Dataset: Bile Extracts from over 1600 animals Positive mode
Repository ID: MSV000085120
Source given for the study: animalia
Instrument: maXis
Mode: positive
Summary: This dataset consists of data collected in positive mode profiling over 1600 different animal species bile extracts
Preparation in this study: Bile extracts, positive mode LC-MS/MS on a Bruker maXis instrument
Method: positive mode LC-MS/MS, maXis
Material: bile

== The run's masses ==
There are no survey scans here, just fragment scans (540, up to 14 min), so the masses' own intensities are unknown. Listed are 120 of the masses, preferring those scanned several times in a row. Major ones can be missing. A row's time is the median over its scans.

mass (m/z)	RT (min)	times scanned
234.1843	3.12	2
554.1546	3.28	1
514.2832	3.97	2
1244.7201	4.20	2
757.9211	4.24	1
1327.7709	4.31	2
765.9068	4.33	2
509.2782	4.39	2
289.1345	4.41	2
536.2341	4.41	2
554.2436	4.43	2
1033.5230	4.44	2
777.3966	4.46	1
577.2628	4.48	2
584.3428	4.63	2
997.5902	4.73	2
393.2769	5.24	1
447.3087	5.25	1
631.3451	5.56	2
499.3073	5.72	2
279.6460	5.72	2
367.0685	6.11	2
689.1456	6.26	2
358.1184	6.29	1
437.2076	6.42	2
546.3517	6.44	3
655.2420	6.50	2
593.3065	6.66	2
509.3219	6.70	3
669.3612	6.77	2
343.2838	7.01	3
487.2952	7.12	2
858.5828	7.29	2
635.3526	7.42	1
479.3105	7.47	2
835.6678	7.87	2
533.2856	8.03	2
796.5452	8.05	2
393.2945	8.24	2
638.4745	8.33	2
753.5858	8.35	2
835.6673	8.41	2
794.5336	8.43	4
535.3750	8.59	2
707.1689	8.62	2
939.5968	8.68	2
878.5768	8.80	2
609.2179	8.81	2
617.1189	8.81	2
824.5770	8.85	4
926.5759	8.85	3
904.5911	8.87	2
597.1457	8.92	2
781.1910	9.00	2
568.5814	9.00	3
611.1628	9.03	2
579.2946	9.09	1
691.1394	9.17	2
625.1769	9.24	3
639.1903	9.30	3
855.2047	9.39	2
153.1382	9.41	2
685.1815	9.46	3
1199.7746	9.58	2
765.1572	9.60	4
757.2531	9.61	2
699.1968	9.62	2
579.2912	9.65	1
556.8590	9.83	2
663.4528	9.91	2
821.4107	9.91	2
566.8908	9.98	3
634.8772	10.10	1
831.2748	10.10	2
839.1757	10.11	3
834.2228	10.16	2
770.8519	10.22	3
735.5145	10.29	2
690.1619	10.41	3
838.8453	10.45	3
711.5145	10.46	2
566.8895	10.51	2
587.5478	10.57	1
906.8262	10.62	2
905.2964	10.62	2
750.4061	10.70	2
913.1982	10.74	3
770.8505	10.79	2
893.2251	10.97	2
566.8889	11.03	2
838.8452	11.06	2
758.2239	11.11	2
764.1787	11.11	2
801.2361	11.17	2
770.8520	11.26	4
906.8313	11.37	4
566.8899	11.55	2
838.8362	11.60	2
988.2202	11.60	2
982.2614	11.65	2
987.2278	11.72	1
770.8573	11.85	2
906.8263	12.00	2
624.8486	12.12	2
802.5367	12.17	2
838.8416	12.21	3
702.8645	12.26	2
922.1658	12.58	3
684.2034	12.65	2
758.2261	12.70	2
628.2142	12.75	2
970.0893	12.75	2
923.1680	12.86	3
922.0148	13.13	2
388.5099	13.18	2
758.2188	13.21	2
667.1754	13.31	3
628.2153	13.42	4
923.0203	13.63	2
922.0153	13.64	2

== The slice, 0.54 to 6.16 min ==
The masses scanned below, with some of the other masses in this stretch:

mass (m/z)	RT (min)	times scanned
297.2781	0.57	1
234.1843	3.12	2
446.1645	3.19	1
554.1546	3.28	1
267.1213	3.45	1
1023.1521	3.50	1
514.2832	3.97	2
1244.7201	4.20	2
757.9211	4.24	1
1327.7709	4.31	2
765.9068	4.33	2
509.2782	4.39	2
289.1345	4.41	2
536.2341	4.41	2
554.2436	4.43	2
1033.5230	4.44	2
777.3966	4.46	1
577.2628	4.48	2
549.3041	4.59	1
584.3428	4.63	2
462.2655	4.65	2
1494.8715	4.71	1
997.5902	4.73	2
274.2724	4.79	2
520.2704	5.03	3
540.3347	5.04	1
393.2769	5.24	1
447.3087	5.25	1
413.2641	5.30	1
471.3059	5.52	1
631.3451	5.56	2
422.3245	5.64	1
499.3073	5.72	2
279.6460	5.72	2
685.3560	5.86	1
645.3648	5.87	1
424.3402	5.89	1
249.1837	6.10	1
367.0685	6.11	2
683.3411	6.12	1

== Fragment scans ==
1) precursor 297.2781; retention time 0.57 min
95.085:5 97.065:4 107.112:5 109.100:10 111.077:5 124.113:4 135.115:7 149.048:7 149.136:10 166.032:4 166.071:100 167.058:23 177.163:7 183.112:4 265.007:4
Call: Ion formula probably C19H37O2+. Some main peaks are unassigned, so the spectrum may be mixed.

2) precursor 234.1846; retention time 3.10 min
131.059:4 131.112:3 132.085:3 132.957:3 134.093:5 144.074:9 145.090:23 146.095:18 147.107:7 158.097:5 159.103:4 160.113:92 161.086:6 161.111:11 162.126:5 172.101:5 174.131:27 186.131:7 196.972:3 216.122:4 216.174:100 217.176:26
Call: Neutral losses: H2O to 216.174. Formula candidates: C15H24NO+, score 0.91. If right, neutral C15H23NO, [M+H]+. Under C15H24NO+: fragment formulas: 216.174 C15H22N+, 160.113 C11H14N+, 146.095 C10H12N+.

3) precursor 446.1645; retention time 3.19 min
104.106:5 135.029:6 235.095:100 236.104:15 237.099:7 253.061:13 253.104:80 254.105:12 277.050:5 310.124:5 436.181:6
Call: Likely formula C19H24O11 ([M+NH4]+, ion C19H28NO11+).
Peaks: m/z 135.029 C4H7O5+ | m/z 235.095 C13H15O4+

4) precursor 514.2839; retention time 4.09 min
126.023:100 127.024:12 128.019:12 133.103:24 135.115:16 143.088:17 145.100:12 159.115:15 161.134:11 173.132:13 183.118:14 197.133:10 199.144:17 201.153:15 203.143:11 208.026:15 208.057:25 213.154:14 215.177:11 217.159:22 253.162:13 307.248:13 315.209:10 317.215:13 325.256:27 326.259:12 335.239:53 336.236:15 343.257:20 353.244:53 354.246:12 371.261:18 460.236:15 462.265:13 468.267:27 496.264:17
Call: Ion formula probably C26H44NO7S+. Class: Steroids and steroid derivatives.
Peaks: m/z 128.019 CH6NO6+ | m/z 133.103 C7H17S+ | m/z 135.115 C10H15+ | m/z 143.088 C8H15S+ | m/z 145.100 C11H13+ | m/z 161.134 C9H21S+ | m/z 173.132 C13H17+ | m/z 183.118 C14H15+ | m/z 197.133 C15H17+ | m/z 203.143 C14H19O+ | m/z 208.026 C6H10NO5S+ | m/z 217.159 C15H21O+ | m/z 307.248 C16H35O5+ | m/z 315.209 C24H27+ | m/z 317.215 C17H33O3S+ (C9H11NO4 lost) | m/z 325.256 C20H37OS+ (C6H7NO6 lost) | m/z 353.244 C24H33O2+ | m/z 371.261 C21H39O3S+ (C5H5NO4 lost) | m/z 460.236 C22H38NO7S+ (C4H6 lost)

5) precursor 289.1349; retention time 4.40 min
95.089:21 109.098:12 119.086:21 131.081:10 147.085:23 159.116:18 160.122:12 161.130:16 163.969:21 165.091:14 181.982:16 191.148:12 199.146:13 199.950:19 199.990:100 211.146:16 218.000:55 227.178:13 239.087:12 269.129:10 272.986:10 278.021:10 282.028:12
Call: Neutral losses: HF to 269.129. By mass alone: 131.081 C5H11N2O2+, 119.086 C9H11+.

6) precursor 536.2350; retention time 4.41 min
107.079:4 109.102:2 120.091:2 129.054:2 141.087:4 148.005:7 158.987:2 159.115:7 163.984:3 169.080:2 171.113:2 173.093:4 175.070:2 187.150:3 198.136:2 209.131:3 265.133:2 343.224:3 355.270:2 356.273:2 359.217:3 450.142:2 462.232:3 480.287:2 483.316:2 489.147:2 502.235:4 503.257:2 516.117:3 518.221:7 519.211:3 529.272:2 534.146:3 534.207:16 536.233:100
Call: Neutral losses: NH3 to 519.211. By mass alone: 109.102 C8H13+.

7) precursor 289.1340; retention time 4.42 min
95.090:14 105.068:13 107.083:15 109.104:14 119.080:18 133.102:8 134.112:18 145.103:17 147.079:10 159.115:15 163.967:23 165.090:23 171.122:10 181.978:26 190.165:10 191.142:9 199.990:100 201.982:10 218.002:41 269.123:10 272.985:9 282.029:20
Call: By mass alone: 133.102 C10H13+, 119.080 C4H11N2O2+.

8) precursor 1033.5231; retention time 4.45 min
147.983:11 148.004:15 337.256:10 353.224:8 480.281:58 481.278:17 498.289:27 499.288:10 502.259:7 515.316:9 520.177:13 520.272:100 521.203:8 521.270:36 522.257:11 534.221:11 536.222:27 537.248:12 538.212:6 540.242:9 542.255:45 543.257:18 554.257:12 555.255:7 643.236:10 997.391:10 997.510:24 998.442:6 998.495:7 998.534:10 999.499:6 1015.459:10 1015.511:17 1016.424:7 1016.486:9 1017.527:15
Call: Ion formula probably C50H81O22+. The call may need more than this one scan. Some main peaks are unassigned, so the spectrum may be mixed.

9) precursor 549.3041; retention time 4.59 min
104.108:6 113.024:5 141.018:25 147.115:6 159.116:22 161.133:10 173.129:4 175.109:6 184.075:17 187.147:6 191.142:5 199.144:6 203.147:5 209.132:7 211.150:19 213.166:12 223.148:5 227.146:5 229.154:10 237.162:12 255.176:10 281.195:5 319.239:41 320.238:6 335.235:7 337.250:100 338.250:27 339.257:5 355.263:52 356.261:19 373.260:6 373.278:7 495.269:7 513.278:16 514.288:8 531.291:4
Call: The ion is C30H45O9+. Class: Steroids and steroid derivatives.
Peaks: m/z 113.024 C5H5O3+ | m/z 141.018 C6H5O4+ | m/z 147.115 C11H15+ | m/z 159.116 C12H15+ | m/z 161.133 C12H17+ | m/z 187.147 C14H19+ | m/z 191.142 C13H19O+ | m/z 209.132 C16H17+ | m/z 223.148 C17H19+ | m/z 237.162 C18H21+ | m/z 255.176 C18H23O+ | m/z 281.195 C13H29O6+ | m/z 319.239 C24H31+ | m/z 335.235 C24H31O+ | m/z 337.250 C24H33O+ | m/z 355.263 C24H35O2+ (C6H10O7 lost) | m/z 373.260 C20H37O6+ (C10H8O3 lost) | m/z 531.291 C30H43O8+ (H2O lost)

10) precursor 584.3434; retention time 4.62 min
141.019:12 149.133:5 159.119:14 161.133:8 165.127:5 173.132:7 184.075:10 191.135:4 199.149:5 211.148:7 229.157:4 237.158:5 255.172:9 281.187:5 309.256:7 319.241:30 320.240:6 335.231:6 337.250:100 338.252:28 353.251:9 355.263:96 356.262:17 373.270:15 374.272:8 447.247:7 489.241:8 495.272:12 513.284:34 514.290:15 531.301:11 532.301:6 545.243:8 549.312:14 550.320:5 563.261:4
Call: By mass alone: 173.132 C13H17+, 161.133 C12H17+.

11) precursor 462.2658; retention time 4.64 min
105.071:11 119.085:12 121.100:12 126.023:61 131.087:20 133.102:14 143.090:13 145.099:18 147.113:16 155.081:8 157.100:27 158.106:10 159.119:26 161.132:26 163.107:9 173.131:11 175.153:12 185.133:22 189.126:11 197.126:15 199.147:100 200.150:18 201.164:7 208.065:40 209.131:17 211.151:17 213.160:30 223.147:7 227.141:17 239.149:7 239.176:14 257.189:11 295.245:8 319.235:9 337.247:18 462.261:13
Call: Ion formula probably C26H40NO4S+.
Peaks: m/z 119.085 C9H11+ | m/z 121.100 C9H13+ | m/z 126.023 C2H8NO3S+ | m/z 131.087 C7H15S+ | m/z 133.102 C10H13+ | m/z 157.100 C12H13+ | m/z 159.119 C9H19S+ | m/z 161.132 C12H17+ | m/z 173.131 C13H17+ | m/z 185.133 C14H17+ | m/z 189.126 C13H17O+ | m/z 199.147 C15H19+ | m/z 201.164 C15H21+ | m/z 209.131 C16H17+ | m/z 211.151 C13H23S+ | m/z 223.147 C17H19+ | m/z 257.189 C18H25O+ | m/z 295.245 C19H35S+ (C7H5NO4 lost) | m/z 462.261 precursor

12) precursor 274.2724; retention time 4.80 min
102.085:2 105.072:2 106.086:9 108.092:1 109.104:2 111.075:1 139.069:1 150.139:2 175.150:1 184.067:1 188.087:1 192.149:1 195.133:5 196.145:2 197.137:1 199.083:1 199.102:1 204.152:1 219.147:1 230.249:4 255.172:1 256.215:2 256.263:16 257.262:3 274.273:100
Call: Ion formula probably C16H36NO2+.
Peaks: m/z 106.086 C4H12NO2+ (C12H24 lost) | m/z 230.249 C14H32NO+ (C2H4O lost) | m/z 256.263 C16H34NO+ (H2O lost) | m/z 274.273 precursor

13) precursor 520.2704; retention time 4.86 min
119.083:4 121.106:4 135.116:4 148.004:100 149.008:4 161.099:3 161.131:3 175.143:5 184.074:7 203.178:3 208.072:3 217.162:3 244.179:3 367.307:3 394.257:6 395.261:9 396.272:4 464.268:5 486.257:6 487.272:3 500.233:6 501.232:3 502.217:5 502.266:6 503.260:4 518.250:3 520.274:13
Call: Likely formula C26H43NO6S ([M+Na]+, ion C26H43NNaO6S+). Class: Steroids and steroid derivatives.

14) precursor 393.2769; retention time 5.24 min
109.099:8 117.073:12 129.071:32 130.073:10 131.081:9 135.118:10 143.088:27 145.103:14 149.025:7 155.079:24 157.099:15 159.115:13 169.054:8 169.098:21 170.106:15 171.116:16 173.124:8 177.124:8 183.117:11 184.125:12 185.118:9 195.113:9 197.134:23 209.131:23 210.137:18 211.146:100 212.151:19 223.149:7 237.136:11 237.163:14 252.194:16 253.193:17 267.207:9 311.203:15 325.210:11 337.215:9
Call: By mass alone: 131.081 C5H11N2O2+.

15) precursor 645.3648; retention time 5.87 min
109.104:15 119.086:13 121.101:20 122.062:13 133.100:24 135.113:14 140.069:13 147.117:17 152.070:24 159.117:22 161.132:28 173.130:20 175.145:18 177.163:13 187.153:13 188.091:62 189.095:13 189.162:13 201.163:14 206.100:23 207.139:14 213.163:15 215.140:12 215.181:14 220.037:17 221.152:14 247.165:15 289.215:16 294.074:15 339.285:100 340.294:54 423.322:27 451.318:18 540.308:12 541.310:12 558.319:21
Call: By mass alone: 161.132 C12H17+, 159.117 C12H15+, 147.117 C11H15+, 121.101 C9H13+, 119.086 C9H11+.

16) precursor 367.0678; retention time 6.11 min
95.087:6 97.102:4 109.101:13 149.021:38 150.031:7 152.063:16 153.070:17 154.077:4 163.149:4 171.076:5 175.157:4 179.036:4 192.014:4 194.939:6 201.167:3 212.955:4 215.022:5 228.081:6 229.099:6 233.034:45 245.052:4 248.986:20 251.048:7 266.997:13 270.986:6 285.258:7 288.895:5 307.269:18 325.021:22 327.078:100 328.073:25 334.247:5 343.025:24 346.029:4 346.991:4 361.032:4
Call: Neutral losses: C3H6 to 325.021. By mass alone: 109.101 C8H13+.

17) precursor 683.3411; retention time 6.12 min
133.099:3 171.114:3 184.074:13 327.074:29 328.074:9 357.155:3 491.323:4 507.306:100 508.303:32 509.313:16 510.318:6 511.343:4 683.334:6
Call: Formula candidates: C39H47N4O7+, score 0.13.

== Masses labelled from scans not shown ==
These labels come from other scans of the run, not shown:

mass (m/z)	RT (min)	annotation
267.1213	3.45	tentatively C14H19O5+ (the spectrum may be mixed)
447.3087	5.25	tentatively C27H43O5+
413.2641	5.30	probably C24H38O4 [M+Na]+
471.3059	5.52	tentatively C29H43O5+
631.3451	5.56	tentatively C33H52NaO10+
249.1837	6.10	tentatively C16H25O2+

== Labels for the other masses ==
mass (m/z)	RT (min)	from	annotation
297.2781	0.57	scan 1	tentatively C19H37O2+ (the spectrum may be mixed)
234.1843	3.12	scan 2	unlabelled
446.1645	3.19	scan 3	probably C19H24O11 [M+NH4]+
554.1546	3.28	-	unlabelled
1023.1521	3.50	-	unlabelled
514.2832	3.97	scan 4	tentatively C26H44NO7S+
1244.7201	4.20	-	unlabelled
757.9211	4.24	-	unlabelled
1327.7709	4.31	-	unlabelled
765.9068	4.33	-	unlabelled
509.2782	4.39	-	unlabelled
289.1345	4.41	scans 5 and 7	unlabelled
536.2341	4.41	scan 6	unlabelled
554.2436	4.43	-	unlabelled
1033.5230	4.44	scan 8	tentatively C50H81O22+ (the spectrum may be mixed)
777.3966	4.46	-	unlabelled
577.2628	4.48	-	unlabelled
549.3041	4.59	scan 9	C30H45O9+
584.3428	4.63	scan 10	unlabelled
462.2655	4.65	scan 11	tentatively C26H40NO4S+
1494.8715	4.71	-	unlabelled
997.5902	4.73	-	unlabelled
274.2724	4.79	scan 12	tentatively C16H36NO2+
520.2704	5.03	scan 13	probably C26H43NO6S [M+Na]+
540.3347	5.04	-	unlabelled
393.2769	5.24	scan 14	unlabelled
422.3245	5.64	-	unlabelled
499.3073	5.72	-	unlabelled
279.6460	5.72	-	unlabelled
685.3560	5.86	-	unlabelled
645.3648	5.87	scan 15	unlabelled
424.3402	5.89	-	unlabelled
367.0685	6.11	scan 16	unlabelled
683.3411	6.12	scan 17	unlabelled